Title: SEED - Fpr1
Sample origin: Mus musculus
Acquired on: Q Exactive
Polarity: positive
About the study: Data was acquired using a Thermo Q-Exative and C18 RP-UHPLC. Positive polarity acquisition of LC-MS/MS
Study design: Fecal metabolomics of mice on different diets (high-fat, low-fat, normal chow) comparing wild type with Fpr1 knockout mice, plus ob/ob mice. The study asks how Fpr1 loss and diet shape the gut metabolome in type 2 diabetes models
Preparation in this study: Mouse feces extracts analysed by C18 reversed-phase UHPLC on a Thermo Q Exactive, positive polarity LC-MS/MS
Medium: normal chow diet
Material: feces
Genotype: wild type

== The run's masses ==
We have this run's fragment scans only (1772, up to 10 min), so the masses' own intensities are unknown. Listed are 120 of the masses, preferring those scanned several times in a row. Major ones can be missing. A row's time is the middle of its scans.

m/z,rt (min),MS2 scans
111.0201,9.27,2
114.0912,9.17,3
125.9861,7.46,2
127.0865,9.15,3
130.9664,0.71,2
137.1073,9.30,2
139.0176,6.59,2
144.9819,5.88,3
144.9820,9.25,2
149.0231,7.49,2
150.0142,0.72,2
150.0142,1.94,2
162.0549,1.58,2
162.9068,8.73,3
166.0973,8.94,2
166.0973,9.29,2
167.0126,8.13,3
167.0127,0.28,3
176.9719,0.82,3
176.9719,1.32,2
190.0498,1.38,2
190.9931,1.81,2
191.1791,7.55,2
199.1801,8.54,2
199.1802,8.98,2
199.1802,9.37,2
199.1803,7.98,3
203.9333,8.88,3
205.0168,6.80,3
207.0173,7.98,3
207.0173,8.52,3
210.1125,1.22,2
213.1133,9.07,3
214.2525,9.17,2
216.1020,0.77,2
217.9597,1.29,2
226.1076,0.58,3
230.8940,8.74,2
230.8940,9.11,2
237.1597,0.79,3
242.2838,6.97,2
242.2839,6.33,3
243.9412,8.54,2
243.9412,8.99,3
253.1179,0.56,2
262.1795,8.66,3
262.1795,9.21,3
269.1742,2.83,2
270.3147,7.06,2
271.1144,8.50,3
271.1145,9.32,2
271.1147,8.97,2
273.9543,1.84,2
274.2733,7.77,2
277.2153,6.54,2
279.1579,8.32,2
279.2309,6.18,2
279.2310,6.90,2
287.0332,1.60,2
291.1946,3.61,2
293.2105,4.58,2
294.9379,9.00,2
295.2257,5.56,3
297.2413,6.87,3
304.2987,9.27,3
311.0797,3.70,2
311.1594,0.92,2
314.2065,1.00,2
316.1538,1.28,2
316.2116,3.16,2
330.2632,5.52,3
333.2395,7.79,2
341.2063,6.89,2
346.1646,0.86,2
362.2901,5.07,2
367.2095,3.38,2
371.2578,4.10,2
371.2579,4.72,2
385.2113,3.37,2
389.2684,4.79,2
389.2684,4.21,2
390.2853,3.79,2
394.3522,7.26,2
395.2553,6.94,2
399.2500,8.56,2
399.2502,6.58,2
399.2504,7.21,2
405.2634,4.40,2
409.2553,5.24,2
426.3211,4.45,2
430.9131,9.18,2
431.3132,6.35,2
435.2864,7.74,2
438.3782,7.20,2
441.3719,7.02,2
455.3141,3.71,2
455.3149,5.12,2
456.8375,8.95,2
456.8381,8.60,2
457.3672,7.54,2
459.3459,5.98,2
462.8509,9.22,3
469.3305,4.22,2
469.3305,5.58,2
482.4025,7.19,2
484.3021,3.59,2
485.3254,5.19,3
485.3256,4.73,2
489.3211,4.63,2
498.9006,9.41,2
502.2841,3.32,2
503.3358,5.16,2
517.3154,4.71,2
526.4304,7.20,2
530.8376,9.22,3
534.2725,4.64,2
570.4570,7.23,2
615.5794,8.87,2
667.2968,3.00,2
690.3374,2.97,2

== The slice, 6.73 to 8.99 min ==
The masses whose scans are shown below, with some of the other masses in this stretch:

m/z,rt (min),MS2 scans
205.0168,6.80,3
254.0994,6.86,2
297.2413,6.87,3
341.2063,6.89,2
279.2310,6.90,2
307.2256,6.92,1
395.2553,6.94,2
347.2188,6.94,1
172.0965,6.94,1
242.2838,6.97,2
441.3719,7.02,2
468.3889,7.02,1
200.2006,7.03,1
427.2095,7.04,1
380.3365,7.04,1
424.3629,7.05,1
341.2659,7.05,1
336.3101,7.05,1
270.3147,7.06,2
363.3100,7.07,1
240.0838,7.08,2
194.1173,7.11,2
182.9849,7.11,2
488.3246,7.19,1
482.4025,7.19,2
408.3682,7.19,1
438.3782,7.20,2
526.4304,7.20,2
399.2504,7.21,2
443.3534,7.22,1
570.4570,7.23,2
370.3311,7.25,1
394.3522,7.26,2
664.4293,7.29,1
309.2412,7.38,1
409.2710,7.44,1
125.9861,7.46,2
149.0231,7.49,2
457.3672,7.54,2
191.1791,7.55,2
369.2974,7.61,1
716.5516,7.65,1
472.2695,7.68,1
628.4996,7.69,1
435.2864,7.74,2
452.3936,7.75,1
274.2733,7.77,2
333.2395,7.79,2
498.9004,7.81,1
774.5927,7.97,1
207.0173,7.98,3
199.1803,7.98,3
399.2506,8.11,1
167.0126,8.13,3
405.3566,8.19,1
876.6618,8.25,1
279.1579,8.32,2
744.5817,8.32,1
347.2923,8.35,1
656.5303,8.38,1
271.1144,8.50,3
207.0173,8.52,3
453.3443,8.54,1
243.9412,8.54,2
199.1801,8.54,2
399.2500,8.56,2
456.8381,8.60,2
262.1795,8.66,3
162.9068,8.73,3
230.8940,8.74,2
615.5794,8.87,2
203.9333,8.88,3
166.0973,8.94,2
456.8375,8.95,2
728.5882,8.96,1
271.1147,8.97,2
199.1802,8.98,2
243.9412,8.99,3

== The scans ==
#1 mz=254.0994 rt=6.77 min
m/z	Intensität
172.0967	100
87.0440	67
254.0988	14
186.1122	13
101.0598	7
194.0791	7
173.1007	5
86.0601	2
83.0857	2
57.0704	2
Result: [M+Na]+ of C10H17NO5; best candidate, uncertain: 2-[acetyl(2-acetyloxyethyl)amino]ethyl acetate, CC(=O)OCCN(CCOC(C)=O)C(C)=O. (p = 0.65). Likely class: Carboxylic acids and derivatives.
Peak formulas, by exact mass: 87.0440 C4H7O2+; 101.0598 C5H9O2+; 172.0967 C8H14NO3+ loss of C2H3NaO2; 186.1122 C9H16NO3+ loss of CHNaO2; 194.0791 C8H13NNaO3+ loss of C2H4O2; 254.0988 precursor
Candidates for C10H17NO5 [M+Na]+, with the chance of each: 0.65 2-[acetyl(2-acetyloxyethyl)amino]ethyl acetate, CC(=O)OCCN(CCOC(C)=O)C(C)=O; 0.35 other

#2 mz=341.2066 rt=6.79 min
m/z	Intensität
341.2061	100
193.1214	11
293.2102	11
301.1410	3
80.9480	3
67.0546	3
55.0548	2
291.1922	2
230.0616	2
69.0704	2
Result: Low-mass fragments fit 69.0704 C5H9+, 67.0546 C5H7+, 55.0548 C4H7+.

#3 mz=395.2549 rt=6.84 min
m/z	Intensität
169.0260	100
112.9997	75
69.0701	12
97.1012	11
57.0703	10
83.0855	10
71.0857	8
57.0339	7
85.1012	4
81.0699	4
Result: Formula candidates: C19H40O6P+ 0.58; C24H36NaO3+ 0.10. The first would be C19H39O6P as [M+H]+. Assuming C19H40O6P+: assigned ions: 169.0260 C4H10O5P+, 112.9997 CH6O4P+, 97.1012 C7H13+, 85.1012 C6H13+, 83.0855 C6H11+, 71.0857 C5H11+, 69.0701 C5H9+, 57.0703 C4H9+, 57.0339 C3H5O+.

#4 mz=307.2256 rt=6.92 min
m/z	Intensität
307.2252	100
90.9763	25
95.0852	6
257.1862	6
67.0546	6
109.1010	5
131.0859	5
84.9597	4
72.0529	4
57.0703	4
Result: The ion is C19H31O3+. This scan alone may not settle the call.

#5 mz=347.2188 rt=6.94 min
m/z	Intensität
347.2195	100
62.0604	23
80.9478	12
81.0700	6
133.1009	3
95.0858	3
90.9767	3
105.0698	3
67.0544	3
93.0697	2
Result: Tentative composition C19H32NaO4+. Another ion of the same compound would help confirm this.

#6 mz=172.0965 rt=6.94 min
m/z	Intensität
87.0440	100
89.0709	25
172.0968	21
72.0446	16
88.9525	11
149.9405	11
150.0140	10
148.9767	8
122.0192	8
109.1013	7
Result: Tentative composition C8H14NO3+. (p = 0.72).
Peak formulas, by exact mass: 72.0446 C3H6NO+; 87.0440 C4H7O2+ loss of C4H7NO; 172.0968 precursor

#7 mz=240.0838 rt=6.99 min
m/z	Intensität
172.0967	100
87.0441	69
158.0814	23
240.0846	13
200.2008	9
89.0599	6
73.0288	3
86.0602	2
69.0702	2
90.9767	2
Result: Tentative composition C9H15NNaO5+. Another ion of the same compound would help confirm this. (p = 0.87).
Peak formulas, by exact mass: 87.0441 C4H7O2+; 89.0599 C4H9O2+; 158.0814 C7H12NO3+ loss of C2H3NaO2; 172.0967 C8H14NO3+ loss of CHNaO2; 240.0846 precursor

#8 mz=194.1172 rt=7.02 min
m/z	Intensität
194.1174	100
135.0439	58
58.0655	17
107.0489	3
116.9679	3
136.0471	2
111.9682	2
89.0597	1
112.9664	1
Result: [M]+ of C11H16NO2; best candidate, uncertain: (4-carboxyphenyl)methyl-trimethylazanium, C[N+](C)(C)Cc1ccc(C(=O)O)cc1. (p = 0.58).
Peak formulas, by exact mass: 58.0655 C3H8N+; 107.0489 C7H7O+ loss of C4H9NO; 135.0439 C8H7O2+ loss of C3H9N; 194.1174 precursor
Candidates for C11H16NO2 [M]+, with the chance of each: 0.58 (4-carboxyphenyl)methyl-trimethylazanium, C[N+](C)(C)Cc1ccc(C(=O)O)cc1; 0.06 (3-carboxyphenyl)methyl-trimethylazanium, C[N+](C)(C)Cc1cccc(C(=O)O)c1; 0.36 other

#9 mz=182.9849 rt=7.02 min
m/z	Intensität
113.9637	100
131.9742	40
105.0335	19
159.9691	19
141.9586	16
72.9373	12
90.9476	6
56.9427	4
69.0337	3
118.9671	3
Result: Reads as inorganic or metal-containing ion. (p = 0.80)

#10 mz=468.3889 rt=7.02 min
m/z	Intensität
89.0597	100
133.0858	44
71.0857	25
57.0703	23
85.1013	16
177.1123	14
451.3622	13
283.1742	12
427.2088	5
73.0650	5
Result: [M+NH4]+ of C24H50O7; a weak lead is Hexaethylene glycol monododecyl ether, CCCCCCCCCCCCOCCOCCOCCOCCOCCOCCO or something close to it. (p = 0.57). Likely class: Organooxygen compounds.
Peak formulas, by exact mass: 57.0703 C4H9+; 71.0857 C5H11+; 73.0650 C4H9O+; 85.1013 C6H13+; 283.1742 C12H27O7+; 451.3622 C24H51O7+ loss of NH3

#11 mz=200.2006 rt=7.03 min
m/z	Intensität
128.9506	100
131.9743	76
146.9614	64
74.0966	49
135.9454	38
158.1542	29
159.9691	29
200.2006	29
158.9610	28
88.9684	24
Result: The ion is C12H26NO+. This scan alone may not settle the call. Some main peaks are unassigned, so the spectrum may be mixed.

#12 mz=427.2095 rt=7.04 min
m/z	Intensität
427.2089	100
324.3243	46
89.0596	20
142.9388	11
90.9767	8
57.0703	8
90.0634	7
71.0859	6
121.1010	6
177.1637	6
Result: Low-mass fragments fit 121.1010 C9H13+, 89.0596 C4H9O2+, 71.0859 C5H11+, 57.0703 C4H9+. Commonly read as 89.0596 (polyethylene glycol unit), though other structures fit.

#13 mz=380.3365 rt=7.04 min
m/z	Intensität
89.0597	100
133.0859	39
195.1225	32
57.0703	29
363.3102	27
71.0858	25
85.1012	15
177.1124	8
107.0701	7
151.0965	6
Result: [M+NH4]+ of C20H42O5; probably 3,6,9,12-Tetraoxatetracosan-1-ol, CCCCCCCCCCCCOCCOCCOCCOCCO or a near isomer. (p = 0.80). Likely class: Organooxygen compounds.
Peak formulas, by exact mass: 57.0703 C4H9+; 71.0858 C5H11+; 85.1012 C6H13+; 107.0701 C4H11O3+; 151.0965 C6H15O4+; 195.1225 C8H19O5+; 363.3102 C20H43O5+ loss of NH3

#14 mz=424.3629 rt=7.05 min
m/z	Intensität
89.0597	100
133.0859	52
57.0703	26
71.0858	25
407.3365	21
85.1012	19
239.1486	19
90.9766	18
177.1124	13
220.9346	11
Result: [M+NH4]+ of C22H46O6; a weak lead is Laureth-5, CCCCCCCCCCCCOCCOCCOCCOCCOCCO or something close to it. (p = 0.61). Likely class: Organooxygen compounds.
Peak formulas, by exact mass: 57.0703 C4H9+; 71.0858 C5H11+; 85.1012 C6H13+; 239.1486 C10H23O6+; 407.3365 C22H47O6+ loss of NH3

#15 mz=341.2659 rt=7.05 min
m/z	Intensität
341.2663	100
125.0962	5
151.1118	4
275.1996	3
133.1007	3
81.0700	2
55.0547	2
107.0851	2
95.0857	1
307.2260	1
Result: [M+Na]+ of C18H38O4; probably Triethylene Glycol Monododecyl Ether, CCCCCCCCCCCCOCCOCCOCCO or a near isomer. (p = 0.70). Likely class: Organooxygen compounds. Another ion of the same compound would help confirm this.
Peak formulas, by exact mass: 55.0547 C4H7+; 81.0700 C6H9+; 95.0857 C7H11+; 107.0851 C8H11+; 125.0962 C8H13O+; 133.1007 C10H13+; 151.1118 C10H15O+; 341.2663 precursor

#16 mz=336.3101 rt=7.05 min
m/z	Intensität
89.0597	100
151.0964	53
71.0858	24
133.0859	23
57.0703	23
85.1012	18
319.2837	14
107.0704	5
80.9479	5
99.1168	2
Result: Appears at about the same time as scan 15, and the two masses fit one molecule, C18H38O4, as [M+Na]+ there and [M+NH4]+ here. [M+NH4]+ of C18H38O4; probably Triethylene Glycol Monododecyl Ether, CCCCCCCCCCCCOCCOCCOCCO or a near isomer. (p = 0.70). Likely class: Organooxygen compounds.
Peak formulas, by exact mass: 57.0703 C4H9+; 71.0858 C5H11+; 85.1012 C6H13+; 107.0704 C4H11O3+; 151.0964 C6H15O4+; 319.2837 C18H39O4+ loss of NH3

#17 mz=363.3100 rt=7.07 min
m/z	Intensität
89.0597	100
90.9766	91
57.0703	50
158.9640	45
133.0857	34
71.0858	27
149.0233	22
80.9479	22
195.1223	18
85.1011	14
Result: Appears at about the same time as scan 13, and together they fit one molecule, C20H42O5, as [M+NH4]+ there and [M+H]+ here. [M+H]+ of C20H42O5; a weak lead is 3,6,9,12-Tetraoxatetracosan-1-ol, CCCCCCCCCCCCOCCOCCOCCOCCO or something close to it. (p = 0.59). Likely class: Organooxygen compounds.
Peak formulas, by exact mass: 57.0703 C4H9+; 71.0858 C5H11+; 85.1011 C6H13+; 195.1223 C8H19O5+

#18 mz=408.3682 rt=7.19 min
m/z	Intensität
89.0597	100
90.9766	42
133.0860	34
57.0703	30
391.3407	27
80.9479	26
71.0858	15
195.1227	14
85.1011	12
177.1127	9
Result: [M+NH4]+ of C22H46O5; a weak lead is 2-[2-[2-(2-tetradecoxyethoxy)ethoxy]ethoxy]ethanol, CCCCCCCCCCCCCCOCCOCCOCCOCCO or something close to it. (p = 0.65). Likely class: Organooxygen compounds.
Peak formulas, by exact mass: 57.0703 C4H9+; 71.0858 C5H11+; 85.1011 C6H13+; 195.1227 C8H19O5+; 391.3407 C22H47O5+ loss of NH3

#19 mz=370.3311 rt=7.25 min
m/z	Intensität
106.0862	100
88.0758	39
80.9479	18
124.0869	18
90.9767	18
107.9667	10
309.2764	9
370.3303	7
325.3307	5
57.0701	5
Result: Low-mass fragments fit 124.0869 C6H10N3+, 106.0862 C4H12NO2+, 88.0758 C4H10NO+. Formula candidates: C22H44NO3+ 0.48. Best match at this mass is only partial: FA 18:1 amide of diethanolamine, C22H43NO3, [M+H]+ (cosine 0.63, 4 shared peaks).

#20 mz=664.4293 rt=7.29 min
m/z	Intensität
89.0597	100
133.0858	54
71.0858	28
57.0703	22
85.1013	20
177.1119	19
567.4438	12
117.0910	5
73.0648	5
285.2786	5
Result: Tentative composition C30H66NO12S+. (p = 0.50).
Peak formulas, by exact mass: 57.0703 C4H9+; 71.0858 C5H11+; 73.0648 C4H9O+; 85.1013 C6H13+; 89.0597 C4H9O2+; 117.0910 C6H13O2+; 133.0858 C6H13O3+; 177.1119 C8H17O4+; 285.2786 C18H37O2+; 567.4438 C30H63O9+ loss of H3NO3S
Candidates for C30H62O12S [M+NH4]+, with the chance of each: 0.45 CCCCCCCCCCCCCCOCCOCCOCCOCCOCCOCCOCCOCCOS(=O)(=O)O; 0.55 other

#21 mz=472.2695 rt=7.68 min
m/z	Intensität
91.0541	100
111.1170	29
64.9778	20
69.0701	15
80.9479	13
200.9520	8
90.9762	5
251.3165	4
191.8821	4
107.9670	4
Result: Likely formula C27H34O6 ([M+NH4]+, ion C27H38NO6+). (p = 0.76).
Peak formulas, by exact mass: 69.0701 C5H9+; 91.0541 C7H7+; 111.1170 C8H15+
Candidates for C27H34O6 [M+NH4]+, with the chance of each: 0.45 CC(C)C(=O)OCC(C)(C)C(OC(=O)c1ccccc1C(=O)OCc1ccccc1)C(C)C; 0.04 CC(C)C(=O)OCC(C)(C)C(OC(=O)c1ccc(C(=O)OCc2ccccc2)cc1)C(C)C; 0.04 CCCC(=O)OCC(C)(C)C(OC(=O)c1ccccc1C(=O)OCc1ccccc1)C(C)C; 0.47 other

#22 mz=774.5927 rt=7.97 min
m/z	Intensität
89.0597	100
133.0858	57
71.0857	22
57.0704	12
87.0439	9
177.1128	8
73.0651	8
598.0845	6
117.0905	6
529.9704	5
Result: [M+NH4]+ of C39H80O13; a weak lead is CCCCCCCCCCCCCCCOCCOCCOCCOCCOCCOCCOCCOCCOCCOCCOCCOCCO or something close to it. (p = 0.55). Likely class: Organooxygen compounds.
Peak formulas, by exact mass: 57.0704 C4H9+; 71.0857 C5H11+; 73.0651 C4H9O+; 87.0439 C4H7O2+; 89.0597 C4H9O2+; 117.0905 C6H13O2+; 133.0858 C6H13O3+; 177.1128 C8H17O4+

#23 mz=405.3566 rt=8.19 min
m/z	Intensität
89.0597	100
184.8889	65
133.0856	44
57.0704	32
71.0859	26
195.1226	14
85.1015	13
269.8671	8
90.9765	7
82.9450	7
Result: [M+H]+ of C23H48O5; a weak lead is 2-[2-[2-(2-pentadecoxyethoxy)ethoxy]ethoxy]ethanol, CCCCCCCCCCCCCCCOCCOCCOCCOCCO or something close to it. (p = 0.64).
Peak formulas, by exact mass: 57.0704 C4H9+; 71.0859 C5H11+; 85.1015 C6H13+; 195.1226 C8H19O5+

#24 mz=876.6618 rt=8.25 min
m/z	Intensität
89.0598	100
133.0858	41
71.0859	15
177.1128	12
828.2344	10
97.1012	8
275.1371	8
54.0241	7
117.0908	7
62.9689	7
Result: [M+NH4]+ of C44H90O15; a weak lead is CCCCCCCCCCCCCCCCOCCOCCOCCOCCOCCOCCOCCOCCOCCOCCOCCOCCOCCOCCO or something close to it. (p = 0.57). Likely class: Organooxygen compounds.
Peak formulas, by exact mass: 71.0859 C5H11+; 89.0598 C4H9O2+; 97.1012 C7H13+; 117.0908 C6H13O2+; 133.0858 C6H13O3+; 177.1128 C8H17O4+

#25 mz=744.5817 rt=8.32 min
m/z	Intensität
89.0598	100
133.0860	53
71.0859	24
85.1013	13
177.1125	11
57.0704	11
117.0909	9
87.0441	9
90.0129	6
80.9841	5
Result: [M+NH4]+ of C38H78O12; a weak lead is CCCCCCCCCCCCCCCCOCCOCCOCCOCCOCCOCCOCCOCCOCCOCCOCCO or something close to it. (p = 0.63). Likely class: Organooxygen compounds.
Peak formulas, by exact mass: 57.0704 C4H9+; 71.0859 C5H11+; 85.1013 C6H13+; 87.0441 C4H7O2+; 89.0598 C4H9O2+; 117.0909 C6H13O2+; 133.0860 C6H13O3+; 177.1125 C8H17O4+

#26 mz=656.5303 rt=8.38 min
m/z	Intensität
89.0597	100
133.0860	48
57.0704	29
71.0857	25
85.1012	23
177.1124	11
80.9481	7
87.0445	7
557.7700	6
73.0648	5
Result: [M+NH4]+ of C34H70O10; probably CCCCCCCCCCCCCCCCOCCOCCOCCOCCOCCOCCOCCOCCOCCO or a near isomer. (p = 0.70). Likely class: Organooxygen compounds.
Peak formulas, by exact mass: 57.0704 C4H9+; 71.0857 C5H11+; 73.0648 C4H9O+; 85.1012 C6H13+; 87.0445 C4H7O2+

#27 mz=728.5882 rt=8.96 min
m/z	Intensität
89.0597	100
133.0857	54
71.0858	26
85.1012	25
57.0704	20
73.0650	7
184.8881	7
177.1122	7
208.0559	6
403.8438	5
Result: [M+NH4]+ of C38H78O11; a weak lead is CCCCCCCCCCCCCCCCCCOCCOCCOCCOCCOCCOCCOCCOCCOCCOCCO or something close to it. (p = 0.67). Likely class: Organooxygen compounds.
Peak formulas, by exact mass: 57.0704 C4H9+; 71.0858 C5H11+; 73.0650 C4H9O+; 85.1012 C6H13+

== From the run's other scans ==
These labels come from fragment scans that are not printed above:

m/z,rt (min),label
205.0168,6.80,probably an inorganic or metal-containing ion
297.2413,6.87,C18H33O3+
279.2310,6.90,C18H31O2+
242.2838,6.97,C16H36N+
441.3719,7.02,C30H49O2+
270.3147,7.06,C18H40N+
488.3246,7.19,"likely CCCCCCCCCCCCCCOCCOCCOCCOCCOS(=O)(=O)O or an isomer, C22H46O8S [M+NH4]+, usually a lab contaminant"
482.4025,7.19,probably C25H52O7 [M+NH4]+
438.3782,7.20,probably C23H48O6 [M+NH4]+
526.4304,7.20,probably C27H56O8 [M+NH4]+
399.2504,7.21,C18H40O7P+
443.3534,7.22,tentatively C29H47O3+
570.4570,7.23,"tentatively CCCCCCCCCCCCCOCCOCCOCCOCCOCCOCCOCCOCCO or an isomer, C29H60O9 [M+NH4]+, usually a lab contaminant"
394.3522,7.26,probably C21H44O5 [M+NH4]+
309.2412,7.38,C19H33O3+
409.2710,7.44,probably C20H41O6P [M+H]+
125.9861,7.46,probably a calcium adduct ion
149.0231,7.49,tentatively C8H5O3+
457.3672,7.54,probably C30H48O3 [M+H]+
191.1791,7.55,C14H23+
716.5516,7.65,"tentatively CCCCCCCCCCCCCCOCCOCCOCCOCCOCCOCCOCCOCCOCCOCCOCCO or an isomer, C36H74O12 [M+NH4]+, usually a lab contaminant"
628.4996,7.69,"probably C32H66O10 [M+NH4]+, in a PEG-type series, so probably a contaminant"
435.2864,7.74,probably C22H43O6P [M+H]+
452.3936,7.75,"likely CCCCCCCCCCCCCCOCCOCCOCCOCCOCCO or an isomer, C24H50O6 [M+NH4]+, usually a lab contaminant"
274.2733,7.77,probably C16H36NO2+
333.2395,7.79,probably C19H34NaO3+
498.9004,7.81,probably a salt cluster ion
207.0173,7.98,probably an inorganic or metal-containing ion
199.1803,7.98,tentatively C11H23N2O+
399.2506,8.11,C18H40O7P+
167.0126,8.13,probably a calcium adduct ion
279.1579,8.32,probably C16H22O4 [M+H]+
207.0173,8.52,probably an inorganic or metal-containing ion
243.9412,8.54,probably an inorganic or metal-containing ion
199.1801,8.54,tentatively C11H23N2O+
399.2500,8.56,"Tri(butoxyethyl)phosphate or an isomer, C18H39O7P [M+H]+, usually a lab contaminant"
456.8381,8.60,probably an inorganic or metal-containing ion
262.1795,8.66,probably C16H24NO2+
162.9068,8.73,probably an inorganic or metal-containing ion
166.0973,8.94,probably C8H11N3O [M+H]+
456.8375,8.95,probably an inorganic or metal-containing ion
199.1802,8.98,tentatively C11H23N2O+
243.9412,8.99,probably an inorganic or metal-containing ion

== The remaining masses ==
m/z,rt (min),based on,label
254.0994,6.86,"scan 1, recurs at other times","tentatively 2-[acetyl(2-acetyloxyethyl)amino]ethyl acetate, C10H17NO5 [M+Na]+, usually a lab contaminant (perhaps background, or a peak's tail)"
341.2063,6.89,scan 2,unassigned
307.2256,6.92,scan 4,probably C19H31O3+
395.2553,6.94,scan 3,unassigned
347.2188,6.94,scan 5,tentatively C19H32NaO4+
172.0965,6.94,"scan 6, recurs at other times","tentatively C8H14NO3+ (perhaps background, or a peak's tail)"
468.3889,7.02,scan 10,"tentatively Hexaethylene glycol monododecyl ether or an isomer, C24H50O7 [M+NH4]+, usually a lab contaminant"
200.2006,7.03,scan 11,probably C12H26NO+ (the spectrum may be mixed)
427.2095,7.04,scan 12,unassigned
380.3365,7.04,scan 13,"likely 3,6,9,12-Tetraoxatetracosan-1-ol or an isomer, C20H42O5 [M+NH4]+, usually a lab contaminant"
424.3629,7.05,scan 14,"tentatively Laureth-5 or an isomer, C22H46O6 [M+NH4]+, usually a lab contaminant"
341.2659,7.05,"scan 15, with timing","probably [M+Na]+ of the molecule that gives 336.3101 (likely Triethylene Glycol Monododecyl Ether or an isomer), usually a lab contaminant"
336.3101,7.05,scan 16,"likely Triethylene Glycol Monododecyl Ether or an isomer, C18H38O4 [M+NH4]+, usually a lab contaminant"
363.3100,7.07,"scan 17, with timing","probably [M+H]+ of the molecule that gives 380.3365 (likely 3,6,9,12-Tetraoxatetracosan-1-ol or an isomer), usually a lab contaminant"
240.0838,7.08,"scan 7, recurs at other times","tentatively C9H15NNaO5+ (perhaps background, or a peak's tail)"
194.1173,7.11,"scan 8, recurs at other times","tentatively (4-carboxyphenyl)methyl-trimethylazanium, C11H16NO2 [M]+, usually a lab contaminant (perhaps background, or a peak's tail)"
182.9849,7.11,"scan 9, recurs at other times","probably an inorganic or metal-containing ion (perhaps background, or a peak's tail)"
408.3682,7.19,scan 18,"tentatively 2-[2-[2-(2-tetradecoxyethoxy)ethoxy]ethoxy]ethanol or an isomer, C22H46O5 [M+NH4]+, usually a lab contaminant"
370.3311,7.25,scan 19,unassigned
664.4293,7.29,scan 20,tentatively C30H66NO12S+
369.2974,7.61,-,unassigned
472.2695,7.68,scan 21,probably C27H34O6 [M+NH4]+
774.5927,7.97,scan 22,"tentatively CCCCCCCCCCCCCCCOCCOCCOCCOCCOCCOCCOCCOCCOCCOCCOCCOCCO or an isomer, C39H80O13 [M+NH4]+, usually a lab contaminant"
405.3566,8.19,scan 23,"tentatively 2-[2-[2-(2-pentadecoxyethoxy)ethoxy]ethoxy]ethanol or an isomer, C23H48O5 [M+H]+, usually a lab contaminant"
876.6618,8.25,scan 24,"tentatively CCCCCCCCCCCCCCCCOCCOCCOCCOCCOCCOCCOCCOCCOCCOCCOCCOCCOCCOCCO or an isomer, C44H90O15 [M+NH4]+, usually a lab contaminant"
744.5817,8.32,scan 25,"tentatively CCCCCCCCCCCCCCCCOCCOCCOCCOCCOCCOCCOCCOCCOCCOCCOCCO or an isomer, C38H78O12 [M+NH4]+, usually a lab contaminant"
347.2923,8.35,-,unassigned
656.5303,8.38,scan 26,"likely CCCCCCCCCCCCCCCCOCCOCCOCCOCCOCCOCCOCCOCCOCCO or an isomer, C34H70O10 [M+NH4]+, usually a lab contaminant"
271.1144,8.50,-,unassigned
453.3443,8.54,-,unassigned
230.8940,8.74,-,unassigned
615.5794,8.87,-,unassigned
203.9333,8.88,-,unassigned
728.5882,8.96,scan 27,"tentatively CCCCCCCCCCCCCCCCCCOCCOCCOCCOCCOCCOCCOCCOCCOCCOCCO or an isomer, C38H78O11 [M+NH4]+, usually a lab contaminant"
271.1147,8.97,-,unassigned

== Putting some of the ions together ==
- At 7.04 min, 2 masses probably come from one molecule, likely 3,6,9,12-Tetraoxatetracosan-1-ol or an isomer (C20H42O5), usually a lab contaminant: 380.3365 [M+NH4]+ and 363.3100 [M+H]+.
- At 7.05 min, 2 masses probably come from one molecule, likely Triethylene Glycol Monododecyl Ether or an isomer (C18H38O4), usually a lab contaminant: 336.3101 [M+NH4]+ and 341.2659 [M+Na]+.